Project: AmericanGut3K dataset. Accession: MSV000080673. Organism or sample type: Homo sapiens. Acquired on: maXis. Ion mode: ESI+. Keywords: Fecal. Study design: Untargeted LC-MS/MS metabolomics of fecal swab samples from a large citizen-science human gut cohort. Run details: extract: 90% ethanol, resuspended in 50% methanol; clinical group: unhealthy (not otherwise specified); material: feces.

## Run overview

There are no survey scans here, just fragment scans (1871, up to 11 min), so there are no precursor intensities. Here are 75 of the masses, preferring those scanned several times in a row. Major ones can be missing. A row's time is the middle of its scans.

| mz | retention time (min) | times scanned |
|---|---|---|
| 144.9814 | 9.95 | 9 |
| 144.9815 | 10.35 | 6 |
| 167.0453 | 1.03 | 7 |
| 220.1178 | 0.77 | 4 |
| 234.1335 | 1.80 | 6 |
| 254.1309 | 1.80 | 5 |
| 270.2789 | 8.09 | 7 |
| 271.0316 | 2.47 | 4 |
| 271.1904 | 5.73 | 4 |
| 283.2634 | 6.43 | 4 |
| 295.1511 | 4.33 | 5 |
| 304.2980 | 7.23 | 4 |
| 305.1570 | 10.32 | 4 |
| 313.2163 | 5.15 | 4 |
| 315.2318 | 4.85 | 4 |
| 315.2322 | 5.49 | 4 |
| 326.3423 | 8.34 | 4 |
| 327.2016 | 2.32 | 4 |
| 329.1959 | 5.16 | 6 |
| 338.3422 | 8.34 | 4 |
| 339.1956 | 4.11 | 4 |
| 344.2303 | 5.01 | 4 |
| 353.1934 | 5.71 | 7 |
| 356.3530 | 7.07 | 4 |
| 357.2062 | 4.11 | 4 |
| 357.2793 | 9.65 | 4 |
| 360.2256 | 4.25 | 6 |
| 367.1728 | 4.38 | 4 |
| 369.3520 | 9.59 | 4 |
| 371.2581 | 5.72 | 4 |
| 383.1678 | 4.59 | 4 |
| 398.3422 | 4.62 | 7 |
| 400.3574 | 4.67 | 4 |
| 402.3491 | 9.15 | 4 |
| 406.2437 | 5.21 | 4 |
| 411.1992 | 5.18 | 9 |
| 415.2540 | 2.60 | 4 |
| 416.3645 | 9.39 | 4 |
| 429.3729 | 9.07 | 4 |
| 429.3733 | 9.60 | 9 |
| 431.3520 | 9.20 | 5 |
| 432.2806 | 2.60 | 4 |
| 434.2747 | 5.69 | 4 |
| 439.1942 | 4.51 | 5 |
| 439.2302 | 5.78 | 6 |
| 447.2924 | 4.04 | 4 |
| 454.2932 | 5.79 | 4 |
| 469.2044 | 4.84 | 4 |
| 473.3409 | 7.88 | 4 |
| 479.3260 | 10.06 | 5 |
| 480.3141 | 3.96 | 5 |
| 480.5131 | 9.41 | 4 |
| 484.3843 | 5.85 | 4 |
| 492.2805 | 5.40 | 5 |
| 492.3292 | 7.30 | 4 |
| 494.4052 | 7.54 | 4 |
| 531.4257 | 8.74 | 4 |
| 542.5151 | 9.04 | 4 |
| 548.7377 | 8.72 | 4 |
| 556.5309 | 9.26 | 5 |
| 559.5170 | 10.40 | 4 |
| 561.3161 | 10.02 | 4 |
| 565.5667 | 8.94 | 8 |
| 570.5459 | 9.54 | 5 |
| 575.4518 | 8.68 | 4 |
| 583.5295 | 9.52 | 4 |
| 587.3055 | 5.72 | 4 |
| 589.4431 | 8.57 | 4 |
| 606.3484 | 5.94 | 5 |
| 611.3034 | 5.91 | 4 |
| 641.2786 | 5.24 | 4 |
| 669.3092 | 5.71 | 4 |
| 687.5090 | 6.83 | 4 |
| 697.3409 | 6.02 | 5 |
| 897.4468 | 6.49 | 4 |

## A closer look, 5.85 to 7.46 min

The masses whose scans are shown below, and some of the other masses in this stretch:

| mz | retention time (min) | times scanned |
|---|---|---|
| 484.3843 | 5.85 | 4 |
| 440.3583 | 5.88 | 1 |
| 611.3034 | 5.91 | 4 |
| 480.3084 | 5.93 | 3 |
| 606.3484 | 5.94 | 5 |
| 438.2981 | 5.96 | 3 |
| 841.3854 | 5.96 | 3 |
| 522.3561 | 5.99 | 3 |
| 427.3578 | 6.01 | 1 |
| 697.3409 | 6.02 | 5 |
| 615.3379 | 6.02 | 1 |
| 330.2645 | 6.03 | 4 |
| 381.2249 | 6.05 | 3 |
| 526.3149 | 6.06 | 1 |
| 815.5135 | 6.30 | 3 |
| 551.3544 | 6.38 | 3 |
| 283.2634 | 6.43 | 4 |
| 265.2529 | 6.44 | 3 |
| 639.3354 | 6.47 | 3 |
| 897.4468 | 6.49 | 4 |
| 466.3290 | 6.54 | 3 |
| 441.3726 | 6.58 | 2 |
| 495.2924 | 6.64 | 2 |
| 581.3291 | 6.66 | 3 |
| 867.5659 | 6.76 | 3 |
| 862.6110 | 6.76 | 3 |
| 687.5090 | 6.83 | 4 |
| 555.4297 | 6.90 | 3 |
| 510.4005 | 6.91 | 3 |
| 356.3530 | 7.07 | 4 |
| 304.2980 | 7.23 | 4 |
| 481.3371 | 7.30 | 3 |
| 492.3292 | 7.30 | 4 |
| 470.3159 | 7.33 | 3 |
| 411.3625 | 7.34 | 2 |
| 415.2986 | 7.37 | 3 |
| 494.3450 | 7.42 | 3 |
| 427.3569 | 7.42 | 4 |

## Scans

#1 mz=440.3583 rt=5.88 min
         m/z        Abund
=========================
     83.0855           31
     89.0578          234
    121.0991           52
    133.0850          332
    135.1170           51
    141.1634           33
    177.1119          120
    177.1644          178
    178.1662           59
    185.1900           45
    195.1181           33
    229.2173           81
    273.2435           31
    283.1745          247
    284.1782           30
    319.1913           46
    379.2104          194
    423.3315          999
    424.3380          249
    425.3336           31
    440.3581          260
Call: [M+NH4]+ of C22H46O7; a weak lead is CCCCCCCCCCOCCOCCOCCOCCOCCOCCO or something close to it. Likely class: Organooxygen compounds.
Peak formulas, by exact mass: m/z 133.0850 C6H13O3+; m/z 135.1170 C10H15+; m/z 177.1119 C8H17O4+; m/z 177.1644 C13H21+; m/z 185.1900 C12H25O+; m/z 283.1745 C12H27O7+; m/z 423.3315 C22H47O7+; m/z 440.3581 C22H50NO7+ precursor

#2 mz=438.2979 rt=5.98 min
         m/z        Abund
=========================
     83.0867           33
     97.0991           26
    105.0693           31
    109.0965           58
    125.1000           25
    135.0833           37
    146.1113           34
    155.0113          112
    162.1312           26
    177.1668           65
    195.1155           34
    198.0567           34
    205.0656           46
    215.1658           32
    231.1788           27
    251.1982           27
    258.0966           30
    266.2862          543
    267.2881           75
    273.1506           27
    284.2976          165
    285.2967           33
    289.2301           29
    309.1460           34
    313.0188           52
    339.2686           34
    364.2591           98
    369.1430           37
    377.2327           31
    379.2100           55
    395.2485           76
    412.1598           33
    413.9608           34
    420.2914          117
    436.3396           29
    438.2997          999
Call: The ion is C21H45NO6P+.

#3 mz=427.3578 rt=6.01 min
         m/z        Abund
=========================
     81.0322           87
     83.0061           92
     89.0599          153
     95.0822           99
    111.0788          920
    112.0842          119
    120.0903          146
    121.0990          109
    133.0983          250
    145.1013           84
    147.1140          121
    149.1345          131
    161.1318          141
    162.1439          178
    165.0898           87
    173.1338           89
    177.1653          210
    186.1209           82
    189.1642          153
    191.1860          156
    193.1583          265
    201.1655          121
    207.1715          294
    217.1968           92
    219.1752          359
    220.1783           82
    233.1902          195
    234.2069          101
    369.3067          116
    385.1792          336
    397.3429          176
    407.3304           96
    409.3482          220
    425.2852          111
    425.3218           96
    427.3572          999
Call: The ion is C29H47O2+. A better scan would help confirm this. Much of the strong signal is not assigned to this ion.

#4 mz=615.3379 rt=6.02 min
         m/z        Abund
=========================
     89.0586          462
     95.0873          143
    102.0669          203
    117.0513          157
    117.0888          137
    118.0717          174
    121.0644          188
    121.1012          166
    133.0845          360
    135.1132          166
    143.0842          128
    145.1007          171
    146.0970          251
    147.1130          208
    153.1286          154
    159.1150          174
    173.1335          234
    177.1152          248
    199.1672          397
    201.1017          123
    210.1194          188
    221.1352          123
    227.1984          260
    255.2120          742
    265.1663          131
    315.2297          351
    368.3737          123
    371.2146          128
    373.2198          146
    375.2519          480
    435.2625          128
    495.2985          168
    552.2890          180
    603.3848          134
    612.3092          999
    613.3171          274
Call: Tentative composition C31H51O12+. A better scan would help confirm this.

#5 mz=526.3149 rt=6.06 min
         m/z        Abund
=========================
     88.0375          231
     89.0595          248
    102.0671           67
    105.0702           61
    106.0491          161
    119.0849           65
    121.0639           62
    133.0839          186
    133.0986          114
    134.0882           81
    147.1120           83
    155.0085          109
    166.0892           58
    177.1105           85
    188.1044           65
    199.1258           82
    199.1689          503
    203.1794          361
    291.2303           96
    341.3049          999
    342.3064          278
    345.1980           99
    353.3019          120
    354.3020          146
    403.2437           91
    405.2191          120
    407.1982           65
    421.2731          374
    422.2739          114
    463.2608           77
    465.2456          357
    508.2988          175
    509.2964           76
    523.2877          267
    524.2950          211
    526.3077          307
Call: Likely the lipid LPS 18:0 (C24H48NO9P, [M+H]+).
Peak formulas, by exact mass: m/z 89.0595 C4H9O2+; m/z 105.0702 C8H9+; m/z 106.0491 C3H8NO3+; m/z 119.0849 C9H11+; m/z 121.0639 C8H9O+; m/z 177.1105 C8H17O4+; m/z 199.1689 C12H23O2+; m/z 203.1794 C15H23+; m/z 341.3049 C21H41O3+; m/z 353.3019 C22H41O3+; m/z 403.2437 C17H40O8P+; m/z 508.2988 C24H47NO8P+; m/z 526.3077 C24H49NO9P+ precursor

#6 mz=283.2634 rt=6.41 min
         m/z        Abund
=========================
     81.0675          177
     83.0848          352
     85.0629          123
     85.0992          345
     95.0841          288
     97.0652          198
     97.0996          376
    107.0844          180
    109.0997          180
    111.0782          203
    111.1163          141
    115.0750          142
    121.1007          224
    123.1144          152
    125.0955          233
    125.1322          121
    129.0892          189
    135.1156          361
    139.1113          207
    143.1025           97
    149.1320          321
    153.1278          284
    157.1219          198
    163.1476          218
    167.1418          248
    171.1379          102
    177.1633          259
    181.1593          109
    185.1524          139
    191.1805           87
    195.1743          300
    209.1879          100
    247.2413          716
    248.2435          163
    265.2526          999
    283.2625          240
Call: The ion is C18H35O2+.
Peak formulas, by exact mass: m/z 83.0848 C6H11+; m/z 97.0652 C6H9O+; m/z 107.0844 C8H11+; m/z 111.1163 C8H15+; m/z 115.0750 C6H11O2+; m/z 121.1007 C9H13+; m/z 125.0955 C8H13O+; m/z 125.1322 C9H17+; m/z 135.1156 C10H15+; m/z 139.1113 C9H15O+; m/z 149.1320 C11H17+; m/z 153.1278 C10H17O+; m/z 157.1219 C9H17O2+; m/z 167.1418 C11H19O+; m/z 171.1379 C10H19O2+; m/z 181.1593 C12H21O+; m/z 185.1524 C11H21O2+; m/z 195.1743 C13H23O+; m/z 247.2413 C18H31+; m/z 265.2526 C18H33O+; m/z 283.2625 C18H35O2+ precursor

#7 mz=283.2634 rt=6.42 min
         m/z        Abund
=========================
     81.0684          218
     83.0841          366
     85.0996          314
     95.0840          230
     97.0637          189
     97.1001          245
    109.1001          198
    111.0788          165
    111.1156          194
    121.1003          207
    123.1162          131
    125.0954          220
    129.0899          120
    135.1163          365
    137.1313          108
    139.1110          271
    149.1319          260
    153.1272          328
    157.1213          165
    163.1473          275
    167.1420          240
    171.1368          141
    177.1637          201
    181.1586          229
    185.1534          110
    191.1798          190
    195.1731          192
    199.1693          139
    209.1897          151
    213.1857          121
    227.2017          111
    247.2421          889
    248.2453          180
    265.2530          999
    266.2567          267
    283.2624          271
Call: The ion is C18H35O2+.
Peak formulas, by exact mass: m/z 97.0637 C6H9O+; m/z 97.1001 C7H13+; m/z 109.1001 C8H13+; m/z 111.1156 C8H15+; m/z 121.1003 C9H13+; m/z 123.1162 C9H15+; m/z 125.0954 C8H13O+; m/z 129.0899 C7H13O2+; m/z 135.1163 C10H15+; m/z 137.1313 C10H17+; m/z 139.1110 C9H15O+; m/z 149.1319 C11H17+; m/z 153.1272 C10H17O+; m/z 157.1213 C9H17O2+; m/z 167.1420 C11H19O+; m/z 171.1368 C10H19O2+; m/z 181.1586 C12H21O+; m/z 185.1534 C11H21O2+; m/z 195.1731 C13H23O+; m/z 199.1693 C12H23O2+; m/z 209.1897 C14H25O+; m/z 213.1857 C13H25O2+; m/z 247.2421 C18H31+; m/z 265.2530 C18H33O+; m/z 283.2624 C18H35O2+ precursor

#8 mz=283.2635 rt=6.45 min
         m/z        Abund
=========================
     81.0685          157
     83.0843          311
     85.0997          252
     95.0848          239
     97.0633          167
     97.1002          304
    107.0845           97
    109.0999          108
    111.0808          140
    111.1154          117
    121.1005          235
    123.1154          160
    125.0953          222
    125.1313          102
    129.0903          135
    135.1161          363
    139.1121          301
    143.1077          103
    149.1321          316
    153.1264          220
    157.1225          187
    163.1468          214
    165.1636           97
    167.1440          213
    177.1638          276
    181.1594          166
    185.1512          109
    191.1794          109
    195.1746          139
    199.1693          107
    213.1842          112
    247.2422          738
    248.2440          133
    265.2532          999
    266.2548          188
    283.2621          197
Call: The ion is C18H35O2+.
Peak formulas, by exact mass: m/z 83.0843 C6H11+; m/z 95.0848 C7H11+; m/z 97.1002 C7H13+; m/z 107.0845 C8H11+; m/z 109.0999 C8H13+; m/z 111.0808 C7H11O+; m/z 121.1005 C9H13+; m/z 125.0953 C8H13O+; m/z 125.1313 C9H17+; m/z 129.0903 C7H13O2+; m/z 135.1161 C10H15+; m/z 139.1121 C9H15O+; m/z 149.1321 C11H17+; m/z 153.1264 C10H17O+; m/z 157.1225 C9H17O2+; m/z 165.1636 C12H21+; m/z 195.1746 C13H23O+; m/z 199.1693 C12H23O2+; m/z 213.1842 C13H25O2+; m/z 247.2422 C18H31+; m/z 265.2532 C18H33O+; m/z 283.2621 C18H35O2+ precursor

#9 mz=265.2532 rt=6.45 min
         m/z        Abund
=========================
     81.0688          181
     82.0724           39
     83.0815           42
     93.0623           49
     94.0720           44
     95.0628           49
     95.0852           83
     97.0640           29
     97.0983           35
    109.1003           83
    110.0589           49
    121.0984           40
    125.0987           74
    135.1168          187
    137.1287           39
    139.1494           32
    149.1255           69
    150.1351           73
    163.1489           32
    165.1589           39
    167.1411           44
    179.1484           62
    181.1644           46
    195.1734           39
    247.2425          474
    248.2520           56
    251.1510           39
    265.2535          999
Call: The ion is C18H33O+.
Peak formulas, by exact mass: m/z 81.0688 C6H9+; m/z 95.0852 C7H11+; m/z 97.0640 C6H9O+; m/z 109.1003 C8H13+; m/z 135.1168 C10H15+; m/z 195.1734 C13H23O+; m/z 247.2425 C18H31+; m/z 265.2535 C18H33O+ precursor

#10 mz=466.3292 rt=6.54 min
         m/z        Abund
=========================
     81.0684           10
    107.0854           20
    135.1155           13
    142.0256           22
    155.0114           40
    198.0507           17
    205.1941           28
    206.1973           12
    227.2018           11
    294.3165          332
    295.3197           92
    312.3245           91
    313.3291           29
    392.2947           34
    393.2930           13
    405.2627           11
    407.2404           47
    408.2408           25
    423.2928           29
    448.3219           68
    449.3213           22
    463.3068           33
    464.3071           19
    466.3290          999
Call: Ion C23H49NO6P+, likely [M+H]+ of C23H48NO6P; structure open. Likely class: Glycerophospholipids.
Peak formulas, by exact mass: m/z 107.0854 C8H11+; m/z 142.0256 C2H9NO4P+; m/z 205.1941 C15H25+; m/z 294.3165 C20H40N+; m/z 312.3245 C20H42NO+; m/z 466.3290 C23H49NO6P+ precursor
Possible structures for C23H48NO6P [M+H]+ (probability): 9% CCCCCCCCC=CCCCCCCCCNCCOP(=O)(O)OCC(O)CO (in silico); 91% something else

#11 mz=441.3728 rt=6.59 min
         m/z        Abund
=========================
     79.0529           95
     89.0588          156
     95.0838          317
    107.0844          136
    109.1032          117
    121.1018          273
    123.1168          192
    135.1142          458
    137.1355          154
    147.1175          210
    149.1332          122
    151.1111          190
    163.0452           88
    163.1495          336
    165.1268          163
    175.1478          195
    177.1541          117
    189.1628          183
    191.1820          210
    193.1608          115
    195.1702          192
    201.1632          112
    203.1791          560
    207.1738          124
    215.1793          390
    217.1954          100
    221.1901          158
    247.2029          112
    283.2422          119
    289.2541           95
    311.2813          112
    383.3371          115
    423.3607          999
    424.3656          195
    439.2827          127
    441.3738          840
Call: The ion is C30H49O2+.
Peak formulas, by exact mass: m/z 107.0844 C8H11+; m/z 121.1018 C9H13+; m/z 123.1168 C9H15+; m/z 151.1111 C10H15O+; m/z 165.1268 C11H17O+; m/z 175.1478 C13H19+; m/z 189.1628 C14H21+; m/z 201.1632 C15H21+; m/z 203.1791 C15H23+; m/z 207.1738 C14H23O+; m/z 215.1793 C16H23+; m/z 217.1954 C16H25+; m/z 221.1901 C15H25O+; m/z 283.2422 C21H31+; m/z 423.3607 C30H47O+; m/z 441.3738 C30H49O2+ precursor

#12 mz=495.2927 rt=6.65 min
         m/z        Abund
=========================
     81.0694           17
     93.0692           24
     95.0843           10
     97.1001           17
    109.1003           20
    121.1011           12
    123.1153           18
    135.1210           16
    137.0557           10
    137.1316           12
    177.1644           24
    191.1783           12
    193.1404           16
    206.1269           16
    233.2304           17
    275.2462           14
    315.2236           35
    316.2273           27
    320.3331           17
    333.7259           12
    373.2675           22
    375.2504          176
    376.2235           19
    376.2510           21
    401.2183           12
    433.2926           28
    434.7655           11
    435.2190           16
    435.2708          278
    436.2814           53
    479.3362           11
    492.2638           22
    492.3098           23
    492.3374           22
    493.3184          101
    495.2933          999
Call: Ion C25H44NaO8+, likely [M+Na]+ of C25H44O8; structure open.
Peak formulas, by exact mass: m/z 81.0694 C6H9+; m/z 93.0692 C7H9+; m/z 97.1001 C7H13+; m/z 109.1003 C8H13+; m/z 121.1011 C9H13+; m/z 137.1316 C10H17+; m/z 177.1644 C13H21+; m/z 191.1783 C14H23+; m/z 401.2183 C20H33O8+; m/z 433.2926 C24H42NaO5+; m/z 435.2708 C23H40NaO6+; m/z 436.2814 C25H40O6+•; m/z 495.2933 C25H44NaO8+ precursor

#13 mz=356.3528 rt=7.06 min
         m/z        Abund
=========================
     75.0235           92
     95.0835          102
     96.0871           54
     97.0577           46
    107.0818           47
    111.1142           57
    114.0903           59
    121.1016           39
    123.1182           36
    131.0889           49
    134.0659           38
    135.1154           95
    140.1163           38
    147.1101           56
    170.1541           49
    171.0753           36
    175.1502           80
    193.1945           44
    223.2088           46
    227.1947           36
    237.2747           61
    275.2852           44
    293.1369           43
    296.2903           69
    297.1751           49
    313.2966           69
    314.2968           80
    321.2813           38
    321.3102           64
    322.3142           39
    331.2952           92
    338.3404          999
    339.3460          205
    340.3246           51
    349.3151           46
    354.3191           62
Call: The ion is C22H46NO2+.
Peak formulas, by exact mass: m/z 114.0903 C6H12NO+; m/z 170.1541 C10H20NO+; m/z 193.1945 C14H25+; m/z 338.3404 C22H44NO+

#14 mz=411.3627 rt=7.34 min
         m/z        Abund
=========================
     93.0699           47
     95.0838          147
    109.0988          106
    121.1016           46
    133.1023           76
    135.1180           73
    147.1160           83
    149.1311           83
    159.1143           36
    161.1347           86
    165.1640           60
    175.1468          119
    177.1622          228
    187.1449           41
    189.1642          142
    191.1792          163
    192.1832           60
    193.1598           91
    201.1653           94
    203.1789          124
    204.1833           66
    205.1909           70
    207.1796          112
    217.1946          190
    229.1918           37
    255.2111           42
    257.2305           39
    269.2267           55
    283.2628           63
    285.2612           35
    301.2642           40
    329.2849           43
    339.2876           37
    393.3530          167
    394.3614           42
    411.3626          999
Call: The ion is C29H47O+.
Peak formulas, by exact mass: m/z 93.0699 C7H9+; m/z 121.1016 C9H13+; m/z 147.1160 C11H15+; m/z 149.1311 C11H17+; m/z 165.1640 C12H21+; m/z 175.1468 C13H19+; m/z 177.1622 C13H21+; m/z 189.1642 C14H21+; m/z 191.1792 C14H23+; m/z 203.1789 C15H23+; m/z 217.1946 C16H25+; m/z 255.2111 C19H27+; m/z 269.2267 C20H29+; m/z 329.2849 C23H37O+; m/z 393.3530 C29H45+; m/z 411.3626 C29H47O+ precursor

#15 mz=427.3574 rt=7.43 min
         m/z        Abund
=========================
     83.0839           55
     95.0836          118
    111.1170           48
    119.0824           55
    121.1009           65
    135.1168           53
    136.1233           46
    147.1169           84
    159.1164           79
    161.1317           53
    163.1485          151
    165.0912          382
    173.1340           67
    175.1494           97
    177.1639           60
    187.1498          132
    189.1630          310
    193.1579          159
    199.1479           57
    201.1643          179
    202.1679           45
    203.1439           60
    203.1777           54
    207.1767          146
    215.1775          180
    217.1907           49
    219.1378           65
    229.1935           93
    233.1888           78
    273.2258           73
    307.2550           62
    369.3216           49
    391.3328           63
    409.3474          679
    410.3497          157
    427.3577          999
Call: The ion is C29H47O2+.
Peak formulas, by exact mass: m/z 111.1170 C8H15+; m/z 121.1009 C9H13+; m/z 135.1168 C10H15+; m/z 147.1169 C11H15+; m/z 159.1164 C12H15+; m/z 161.1317 C12H17+; m/z 163.1485 C12H19+; m/z 165.0912 C10H13O2+; m/z 177.1639 C13H21+; m/z 189.1630 C14H21+; m/z 193.1579 C13H21O+; m/z 199.1479 C15H19+; m/z 201.1643 C15H21+; m/z 203.1777 C15H23+; m/z 215.1775 C16H23+; m/z 219.1378 C14H19O2+; m/z 229.1935 C17H25+; m/z 233.1888 C16H25O+; m/z 391.3328 C29H43+; m/z 409.3474 C29H45O+; m/z 427.3577 C29H47O2+ precursor

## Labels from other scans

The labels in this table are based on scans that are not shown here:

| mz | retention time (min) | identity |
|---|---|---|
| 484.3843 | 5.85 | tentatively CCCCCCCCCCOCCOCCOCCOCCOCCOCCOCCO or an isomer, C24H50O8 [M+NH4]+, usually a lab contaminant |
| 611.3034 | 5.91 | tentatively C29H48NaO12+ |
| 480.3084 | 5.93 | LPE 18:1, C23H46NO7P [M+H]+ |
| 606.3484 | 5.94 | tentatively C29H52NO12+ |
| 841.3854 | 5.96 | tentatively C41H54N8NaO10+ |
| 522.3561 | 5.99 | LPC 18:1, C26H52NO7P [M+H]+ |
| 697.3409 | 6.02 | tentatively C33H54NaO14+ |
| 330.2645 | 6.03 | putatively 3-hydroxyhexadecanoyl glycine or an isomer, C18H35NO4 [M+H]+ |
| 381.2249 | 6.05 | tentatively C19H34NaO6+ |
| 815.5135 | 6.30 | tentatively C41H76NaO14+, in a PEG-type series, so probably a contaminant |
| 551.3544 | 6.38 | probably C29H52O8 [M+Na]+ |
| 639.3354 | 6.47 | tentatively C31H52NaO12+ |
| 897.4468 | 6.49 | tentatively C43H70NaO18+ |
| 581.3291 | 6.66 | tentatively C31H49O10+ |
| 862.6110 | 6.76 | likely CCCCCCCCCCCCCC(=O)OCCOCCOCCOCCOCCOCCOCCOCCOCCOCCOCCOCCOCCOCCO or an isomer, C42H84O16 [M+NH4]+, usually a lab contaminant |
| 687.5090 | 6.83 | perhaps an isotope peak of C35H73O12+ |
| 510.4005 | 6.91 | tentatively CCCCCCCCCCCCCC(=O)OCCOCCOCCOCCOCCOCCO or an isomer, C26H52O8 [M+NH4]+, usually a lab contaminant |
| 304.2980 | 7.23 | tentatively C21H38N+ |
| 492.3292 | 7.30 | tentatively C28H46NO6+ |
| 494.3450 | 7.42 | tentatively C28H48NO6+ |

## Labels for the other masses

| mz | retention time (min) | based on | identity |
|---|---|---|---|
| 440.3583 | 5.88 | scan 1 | tentatively CCCCCCCCCCOCCOCCOCCOCCOCCOCCO or an isomer, C22H46O7 [M+NH4]+, usually a lab contaminant |
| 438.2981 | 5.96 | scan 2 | probably C21H45NO6P+ |
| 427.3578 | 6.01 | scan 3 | probably C29H47O2+ (the spectrum may be mixed) |
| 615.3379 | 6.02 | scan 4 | tentatively C31H51O12+ |
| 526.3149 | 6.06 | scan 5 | likely LPS 18:0, C24H48NO9P [M+H]+ |
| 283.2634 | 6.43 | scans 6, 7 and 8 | C18H35O2+ |
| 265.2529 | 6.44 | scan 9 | C18H33O+ |
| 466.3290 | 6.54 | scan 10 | probably C23H48NO6P [M+H]+ |
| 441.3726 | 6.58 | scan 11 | C30H49O2+ |
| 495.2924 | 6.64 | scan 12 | probably C25H44O8 [M+Na]+ |
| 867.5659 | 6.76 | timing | probably [M+Na]+ of the molecule that gives 862.6110 (C42H84O16), usually a lab contaminant |
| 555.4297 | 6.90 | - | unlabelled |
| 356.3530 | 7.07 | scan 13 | C22H46NO2+ |
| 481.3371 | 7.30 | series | probably an ethoxylated polymer, in a series 44.026 Da apart in neutral mass |
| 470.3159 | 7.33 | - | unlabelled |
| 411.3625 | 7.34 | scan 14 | C29H47O+ |
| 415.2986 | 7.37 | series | probably an ethoxylated polymer, in a series 44.026 Da apart in neutral mass |
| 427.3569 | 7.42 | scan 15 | C29H47O2+ |

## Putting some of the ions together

- At 6.76 min, 2 masses probably come from one molecule, likely CCCCCCCCCCCCCC(=O)OCCOCCOCCOCCOCCOCCOCCOCCOCCOCCOCCOCCOCCOCCO or an isomer (C42H84O16), usually a lab contaminant: 862.6110 [M+NH4]+ and 867.5659 [M+Na]+.